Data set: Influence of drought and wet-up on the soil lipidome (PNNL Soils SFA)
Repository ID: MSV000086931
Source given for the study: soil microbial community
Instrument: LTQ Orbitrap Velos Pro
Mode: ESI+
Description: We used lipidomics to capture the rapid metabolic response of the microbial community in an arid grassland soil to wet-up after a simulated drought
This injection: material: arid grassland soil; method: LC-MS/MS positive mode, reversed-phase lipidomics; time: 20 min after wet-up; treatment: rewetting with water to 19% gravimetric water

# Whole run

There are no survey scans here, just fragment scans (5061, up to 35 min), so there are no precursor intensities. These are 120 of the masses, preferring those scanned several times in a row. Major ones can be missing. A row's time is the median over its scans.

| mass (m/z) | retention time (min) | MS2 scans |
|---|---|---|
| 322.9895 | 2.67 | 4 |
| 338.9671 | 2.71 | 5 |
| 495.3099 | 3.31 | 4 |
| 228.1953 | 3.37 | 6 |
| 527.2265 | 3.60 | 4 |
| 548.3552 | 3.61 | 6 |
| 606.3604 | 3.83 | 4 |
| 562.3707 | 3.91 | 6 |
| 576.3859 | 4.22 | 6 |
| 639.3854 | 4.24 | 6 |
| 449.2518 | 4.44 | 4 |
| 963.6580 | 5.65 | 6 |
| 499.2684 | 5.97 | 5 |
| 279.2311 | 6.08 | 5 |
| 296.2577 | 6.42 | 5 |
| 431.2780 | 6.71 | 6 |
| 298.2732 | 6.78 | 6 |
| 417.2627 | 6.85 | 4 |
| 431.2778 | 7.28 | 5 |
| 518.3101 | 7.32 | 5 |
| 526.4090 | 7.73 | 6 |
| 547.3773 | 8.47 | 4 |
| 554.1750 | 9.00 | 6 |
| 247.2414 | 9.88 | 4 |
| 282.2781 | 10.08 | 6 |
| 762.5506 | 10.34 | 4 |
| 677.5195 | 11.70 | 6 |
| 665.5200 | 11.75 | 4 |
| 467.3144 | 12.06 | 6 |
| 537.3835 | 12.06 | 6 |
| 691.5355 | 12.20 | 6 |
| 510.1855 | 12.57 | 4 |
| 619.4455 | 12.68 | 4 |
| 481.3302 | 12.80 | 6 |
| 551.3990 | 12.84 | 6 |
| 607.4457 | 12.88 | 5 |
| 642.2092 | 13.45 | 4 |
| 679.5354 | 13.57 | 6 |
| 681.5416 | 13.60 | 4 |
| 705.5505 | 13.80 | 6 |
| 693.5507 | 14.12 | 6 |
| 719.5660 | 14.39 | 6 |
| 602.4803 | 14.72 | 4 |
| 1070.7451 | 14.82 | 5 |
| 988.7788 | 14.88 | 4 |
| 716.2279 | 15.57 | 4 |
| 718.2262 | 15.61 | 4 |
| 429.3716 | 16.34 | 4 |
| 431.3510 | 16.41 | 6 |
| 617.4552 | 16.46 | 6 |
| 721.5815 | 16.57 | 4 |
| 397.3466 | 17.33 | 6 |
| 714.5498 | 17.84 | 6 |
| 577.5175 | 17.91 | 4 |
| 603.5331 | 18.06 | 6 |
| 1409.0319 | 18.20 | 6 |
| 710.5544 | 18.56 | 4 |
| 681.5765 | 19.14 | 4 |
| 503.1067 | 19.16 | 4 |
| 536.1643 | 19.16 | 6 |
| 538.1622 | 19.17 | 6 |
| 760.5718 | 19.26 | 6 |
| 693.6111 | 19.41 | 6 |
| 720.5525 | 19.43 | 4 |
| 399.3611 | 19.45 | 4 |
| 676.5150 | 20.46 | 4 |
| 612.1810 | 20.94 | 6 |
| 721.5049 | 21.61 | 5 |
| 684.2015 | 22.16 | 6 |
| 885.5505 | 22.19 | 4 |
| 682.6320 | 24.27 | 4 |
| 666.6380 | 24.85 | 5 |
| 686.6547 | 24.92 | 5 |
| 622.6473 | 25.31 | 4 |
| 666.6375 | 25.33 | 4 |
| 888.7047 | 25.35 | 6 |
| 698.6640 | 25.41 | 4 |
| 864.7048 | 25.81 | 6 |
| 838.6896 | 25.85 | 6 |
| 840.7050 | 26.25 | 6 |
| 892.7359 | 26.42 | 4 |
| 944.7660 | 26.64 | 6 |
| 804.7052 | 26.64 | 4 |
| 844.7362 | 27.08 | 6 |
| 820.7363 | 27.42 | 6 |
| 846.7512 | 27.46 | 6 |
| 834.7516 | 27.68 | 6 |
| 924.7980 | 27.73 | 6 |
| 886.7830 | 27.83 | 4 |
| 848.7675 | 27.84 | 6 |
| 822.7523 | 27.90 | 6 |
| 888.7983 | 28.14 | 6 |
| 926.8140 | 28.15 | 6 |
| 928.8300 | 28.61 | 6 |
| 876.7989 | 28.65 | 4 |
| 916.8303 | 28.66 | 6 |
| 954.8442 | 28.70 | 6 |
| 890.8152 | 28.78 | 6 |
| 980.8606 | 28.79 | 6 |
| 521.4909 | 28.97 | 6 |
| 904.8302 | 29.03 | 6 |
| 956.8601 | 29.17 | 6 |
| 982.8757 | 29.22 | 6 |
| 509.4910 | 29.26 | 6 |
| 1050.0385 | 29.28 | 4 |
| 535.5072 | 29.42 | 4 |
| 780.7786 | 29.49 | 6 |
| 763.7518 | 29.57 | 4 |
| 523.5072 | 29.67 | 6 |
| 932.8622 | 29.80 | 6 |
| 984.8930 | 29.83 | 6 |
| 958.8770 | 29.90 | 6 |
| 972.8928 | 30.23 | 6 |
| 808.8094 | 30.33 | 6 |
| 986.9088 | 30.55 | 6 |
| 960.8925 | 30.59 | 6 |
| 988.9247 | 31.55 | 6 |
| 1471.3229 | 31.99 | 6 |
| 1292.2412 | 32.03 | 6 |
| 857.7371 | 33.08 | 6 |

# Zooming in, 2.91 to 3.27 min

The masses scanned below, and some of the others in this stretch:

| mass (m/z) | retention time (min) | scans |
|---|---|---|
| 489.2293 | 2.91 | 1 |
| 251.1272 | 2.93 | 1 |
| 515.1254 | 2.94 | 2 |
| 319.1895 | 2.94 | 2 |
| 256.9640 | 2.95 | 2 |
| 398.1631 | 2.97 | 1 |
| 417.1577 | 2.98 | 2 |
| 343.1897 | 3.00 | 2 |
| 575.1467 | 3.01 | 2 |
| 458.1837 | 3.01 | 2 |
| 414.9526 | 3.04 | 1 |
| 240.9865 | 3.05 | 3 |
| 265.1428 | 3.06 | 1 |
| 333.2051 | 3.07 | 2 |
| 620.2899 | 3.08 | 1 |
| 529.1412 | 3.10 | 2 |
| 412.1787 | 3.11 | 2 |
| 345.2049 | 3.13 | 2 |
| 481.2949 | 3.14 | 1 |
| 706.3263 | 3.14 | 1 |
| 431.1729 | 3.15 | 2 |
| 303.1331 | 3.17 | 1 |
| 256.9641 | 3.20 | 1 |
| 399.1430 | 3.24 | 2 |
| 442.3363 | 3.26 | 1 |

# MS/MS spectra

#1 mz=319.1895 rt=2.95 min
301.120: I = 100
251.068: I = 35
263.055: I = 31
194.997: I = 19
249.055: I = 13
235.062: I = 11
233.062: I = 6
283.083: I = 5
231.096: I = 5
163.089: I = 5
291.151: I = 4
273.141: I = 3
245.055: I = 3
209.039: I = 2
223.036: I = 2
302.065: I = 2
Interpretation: Ion formula C19H27O4+; adduct and structure open. This scan alone may not settle the call. Some main peaks are unassigned, so the spectrum may be mixed.

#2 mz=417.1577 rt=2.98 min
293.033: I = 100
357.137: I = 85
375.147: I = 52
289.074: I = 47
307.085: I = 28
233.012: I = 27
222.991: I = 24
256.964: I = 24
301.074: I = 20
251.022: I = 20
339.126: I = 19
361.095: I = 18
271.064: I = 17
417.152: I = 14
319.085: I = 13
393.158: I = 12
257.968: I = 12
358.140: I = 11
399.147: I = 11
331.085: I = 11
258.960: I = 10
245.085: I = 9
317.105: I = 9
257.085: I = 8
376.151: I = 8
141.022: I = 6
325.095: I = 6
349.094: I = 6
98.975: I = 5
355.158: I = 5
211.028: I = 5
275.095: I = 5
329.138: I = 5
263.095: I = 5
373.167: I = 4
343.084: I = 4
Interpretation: Mass differences fit H2O to 399.147, C2H2O to 375.147, C4H8 to 361.095, C2H4O2 to 357.137. Formula candidates: C20H25N4O4S+ 0.74. The first would be C20H24N4O4S as [M+H]+. Assuming C20H25N4O4S+: fragments: 399.147 C20H23N4O3S+, 375.147 C18H23N4O3S+, 373.167 C19H25N4O2S+, 361.095 C16H17N4O4S+, 357.137 C18H21N4O2S+, 355.158 C19H23N4OS+, 343.084 C16H15N4O3S+, 339.126 C18H19N4OS+, 331.085 C15H15N4O3S+, 329.138 C20H17N4O+, 325.095 C13H17N4O4S+, 319.085 C14H15N4O3S+, 317.105 C15H17N4O2S+, 307.085 C13H15N4O3S+, 301.074 C14H13N4O2S+, 293.033 C11H9N4O4S+, 289.074 C13H13N4O2S+, 275.095 C13H15N4OS+, 271.064 C13H11N4OS+, 263.095 C12H15N4OS+, 257.085 C13H13N4S+, 251.022 C9H7N4O3S+, 245.085 C12H13N4S+, 233.012 C9H5N4O2S+, 98.975 H3O4S+. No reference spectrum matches.

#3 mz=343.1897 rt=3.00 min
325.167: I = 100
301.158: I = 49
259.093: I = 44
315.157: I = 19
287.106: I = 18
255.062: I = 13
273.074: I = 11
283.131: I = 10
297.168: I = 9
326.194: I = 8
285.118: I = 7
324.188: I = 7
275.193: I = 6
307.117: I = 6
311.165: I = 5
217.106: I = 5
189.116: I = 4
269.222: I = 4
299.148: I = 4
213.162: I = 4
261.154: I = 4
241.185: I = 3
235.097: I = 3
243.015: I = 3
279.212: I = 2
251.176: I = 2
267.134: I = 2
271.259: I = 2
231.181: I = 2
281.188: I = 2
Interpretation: Ion formula C21H27O4+; adduct and structure open. This scan alone may not settle the call. Some main peaks are unassigned, so the spectrum may be mixed.

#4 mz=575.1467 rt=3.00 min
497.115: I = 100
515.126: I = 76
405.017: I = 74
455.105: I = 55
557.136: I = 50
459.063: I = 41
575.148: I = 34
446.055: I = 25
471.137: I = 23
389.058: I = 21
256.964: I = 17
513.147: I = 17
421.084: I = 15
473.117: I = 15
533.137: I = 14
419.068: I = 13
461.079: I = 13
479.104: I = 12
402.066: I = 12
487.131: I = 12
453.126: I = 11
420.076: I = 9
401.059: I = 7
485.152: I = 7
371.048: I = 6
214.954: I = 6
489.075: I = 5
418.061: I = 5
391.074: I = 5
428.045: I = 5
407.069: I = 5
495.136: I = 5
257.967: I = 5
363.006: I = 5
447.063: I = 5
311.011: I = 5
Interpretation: Mass differences fit H2O to 557.136, C2H2O to 533.137, C2H4O2 to 515.126. Formula candidates: C38H23O6+ 0.80; C30H27N2O8S+ 0.16. Assuming C38H23O6+: peaks explained: 557.136 C38H21O5+, 533.137 C36H21O5+, 515.126 C36H19O4+, 513.147 C37H21O3+, 495.136 C37H19O2+, 487.131 C35H19O3+, 485.152 C36H21O2+, 471.137 C35H19O2+. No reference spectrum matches.

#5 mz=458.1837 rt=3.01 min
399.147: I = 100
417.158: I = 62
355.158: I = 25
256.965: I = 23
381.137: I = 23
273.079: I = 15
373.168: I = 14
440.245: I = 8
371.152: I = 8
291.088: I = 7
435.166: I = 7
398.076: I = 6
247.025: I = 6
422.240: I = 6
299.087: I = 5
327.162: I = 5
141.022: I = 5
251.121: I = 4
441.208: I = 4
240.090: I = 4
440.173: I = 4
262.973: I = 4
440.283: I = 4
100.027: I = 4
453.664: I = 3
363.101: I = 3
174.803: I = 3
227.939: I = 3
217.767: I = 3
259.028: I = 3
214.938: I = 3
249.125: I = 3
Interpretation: No formula scored well. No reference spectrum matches.

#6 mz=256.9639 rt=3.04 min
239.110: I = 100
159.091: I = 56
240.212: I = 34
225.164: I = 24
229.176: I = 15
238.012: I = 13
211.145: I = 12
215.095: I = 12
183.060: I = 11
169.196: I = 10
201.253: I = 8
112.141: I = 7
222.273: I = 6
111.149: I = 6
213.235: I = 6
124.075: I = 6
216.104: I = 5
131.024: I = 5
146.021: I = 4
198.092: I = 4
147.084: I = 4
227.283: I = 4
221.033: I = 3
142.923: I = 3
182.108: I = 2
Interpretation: Reads as inorganic or metal-containing ion. This scan alone may not settle the call.

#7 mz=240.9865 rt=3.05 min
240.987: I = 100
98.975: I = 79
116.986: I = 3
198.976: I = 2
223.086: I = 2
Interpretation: Reads as inorganic or metal-containing ion.

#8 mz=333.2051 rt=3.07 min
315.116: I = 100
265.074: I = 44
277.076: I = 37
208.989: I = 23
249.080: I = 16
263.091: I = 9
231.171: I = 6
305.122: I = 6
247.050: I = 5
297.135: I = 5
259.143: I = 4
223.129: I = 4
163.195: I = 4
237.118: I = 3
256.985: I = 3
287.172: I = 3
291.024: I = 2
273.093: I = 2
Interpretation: Ion formula C20H29O4+; adduct and structure open. This scan alone may not settle the call. Some main peaks are unassigned, so the spectrum may be mixed.

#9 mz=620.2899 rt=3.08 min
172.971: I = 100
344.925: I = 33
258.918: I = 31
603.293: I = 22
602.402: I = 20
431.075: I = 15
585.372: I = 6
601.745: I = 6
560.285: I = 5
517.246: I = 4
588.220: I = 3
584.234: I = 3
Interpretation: Tentative composition C28H46NO14+. This scan alone may not settle the call.

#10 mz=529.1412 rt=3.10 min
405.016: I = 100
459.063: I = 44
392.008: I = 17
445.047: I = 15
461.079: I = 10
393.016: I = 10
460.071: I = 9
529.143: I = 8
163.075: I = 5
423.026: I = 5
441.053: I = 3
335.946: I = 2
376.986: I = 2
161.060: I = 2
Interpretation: Mass differences fit C5H8 to 461.079. Formula candidates: C23H26N2NaO11+ 0.11. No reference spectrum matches.

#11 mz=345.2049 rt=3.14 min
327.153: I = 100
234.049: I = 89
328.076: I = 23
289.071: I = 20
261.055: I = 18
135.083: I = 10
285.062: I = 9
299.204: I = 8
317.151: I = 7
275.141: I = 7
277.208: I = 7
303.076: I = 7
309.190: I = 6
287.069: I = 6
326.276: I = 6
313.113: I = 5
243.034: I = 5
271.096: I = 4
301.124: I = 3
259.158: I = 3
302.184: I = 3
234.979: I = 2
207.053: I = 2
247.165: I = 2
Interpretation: Ion formula C21H29O4+; adduct and structure open. This scan alone may not settle the call. Some main peaks are unassigned, so the spectrum may be mixed.

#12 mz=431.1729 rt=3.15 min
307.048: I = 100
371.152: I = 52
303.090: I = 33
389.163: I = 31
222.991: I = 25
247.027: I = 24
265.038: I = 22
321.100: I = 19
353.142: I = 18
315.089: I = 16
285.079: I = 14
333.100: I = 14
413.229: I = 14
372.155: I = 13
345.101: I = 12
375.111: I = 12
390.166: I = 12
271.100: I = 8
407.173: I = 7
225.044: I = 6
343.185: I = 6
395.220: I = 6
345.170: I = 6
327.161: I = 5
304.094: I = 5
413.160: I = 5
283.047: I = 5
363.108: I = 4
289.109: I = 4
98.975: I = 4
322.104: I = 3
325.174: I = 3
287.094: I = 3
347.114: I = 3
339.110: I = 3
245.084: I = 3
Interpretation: Mass differences fit C2H2O to 389.163, C4H8 to 375.111, C2H4O2 to 371.152. Formula candidates: C21H27N4O4S+ 0.46; C20H31O8S+ 0.16. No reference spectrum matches.

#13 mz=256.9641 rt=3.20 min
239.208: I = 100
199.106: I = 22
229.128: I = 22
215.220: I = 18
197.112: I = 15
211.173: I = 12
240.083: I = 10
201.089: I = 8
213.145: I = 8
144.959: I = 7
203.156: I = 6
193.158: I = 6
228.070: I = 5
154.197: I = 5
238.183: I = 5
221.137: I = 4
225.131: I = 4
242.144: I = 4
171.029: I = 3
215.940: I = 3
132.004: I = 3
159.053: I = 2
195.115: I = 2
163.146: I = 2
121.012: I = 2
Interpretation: Reads as inorganic or metal-containing ion. This scan alone may not settle the call.

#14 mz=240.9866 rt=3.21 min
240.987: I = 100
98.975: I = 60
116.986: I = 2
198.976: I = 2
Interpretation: Reads as inorganic or metal-containing ion.

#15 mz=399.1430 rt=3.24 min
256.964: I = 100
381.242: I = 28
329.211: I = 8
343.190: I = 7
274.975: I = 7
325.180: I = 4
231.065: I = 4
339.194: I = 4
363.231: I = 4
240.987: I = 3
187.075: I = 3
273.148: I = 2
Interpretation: Tentative composition C22H23O7+. Some main peaks are unassigned, so the spectrum may be mixed.

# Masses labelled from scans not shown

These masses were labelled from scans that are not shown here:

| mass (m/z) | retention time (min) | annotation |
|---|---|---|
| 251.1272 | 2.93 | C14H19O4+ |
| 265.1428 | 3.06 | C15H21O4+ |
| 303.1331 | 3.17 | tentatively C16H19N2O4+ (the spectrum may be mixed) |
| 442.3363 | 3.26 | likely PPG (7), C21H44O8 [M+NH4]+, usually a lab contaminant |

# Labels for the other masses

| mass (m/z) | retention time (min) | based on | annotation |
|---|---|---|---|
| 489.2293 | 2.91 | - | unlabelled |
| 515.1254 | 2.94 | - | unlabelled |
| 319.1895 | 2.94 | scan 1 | probably C19H27O4+ (the spectrum may be mixed) |
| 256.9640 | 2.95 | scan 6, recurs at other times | probably an inorganic or metal-containing ion (perhaps background, or a peak's tail) |
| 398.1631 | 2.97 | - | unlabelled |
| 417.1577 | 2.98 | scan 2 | unlabelled |
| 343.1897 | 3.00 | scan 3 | probably C21H27O4+ (the spectrum may be mixed) |
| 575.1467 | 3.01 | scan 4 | unlabelled |
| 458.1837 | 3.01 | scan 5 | unlabelled |
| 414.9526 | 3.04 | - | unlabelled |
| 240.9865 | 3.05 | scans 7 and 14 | probably an inorganic or metal-containing ion |
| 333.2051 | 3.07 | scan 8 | probably C20H29O4+ (the spectrum may be mixed) |
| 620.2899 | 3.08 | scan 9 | tentatively C28H46NO14+ |
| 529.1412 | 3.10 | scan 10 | unlabelled |
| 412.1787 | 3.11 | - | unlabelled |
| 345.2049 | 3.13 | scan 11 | probably C21H29O4+ (the spectrum may be mixed) |
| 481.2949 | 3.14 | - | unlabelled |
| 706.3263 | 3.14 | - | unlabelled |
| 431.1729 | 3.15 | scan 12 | unlabelled |
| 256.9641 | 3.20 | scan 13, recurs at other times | probably an inorganic or metal-containing ion (perhaps background, or a peak's tail) |
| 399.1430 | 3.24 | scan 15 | tentatively C22H23O7+ (the spectrum may be mixed) |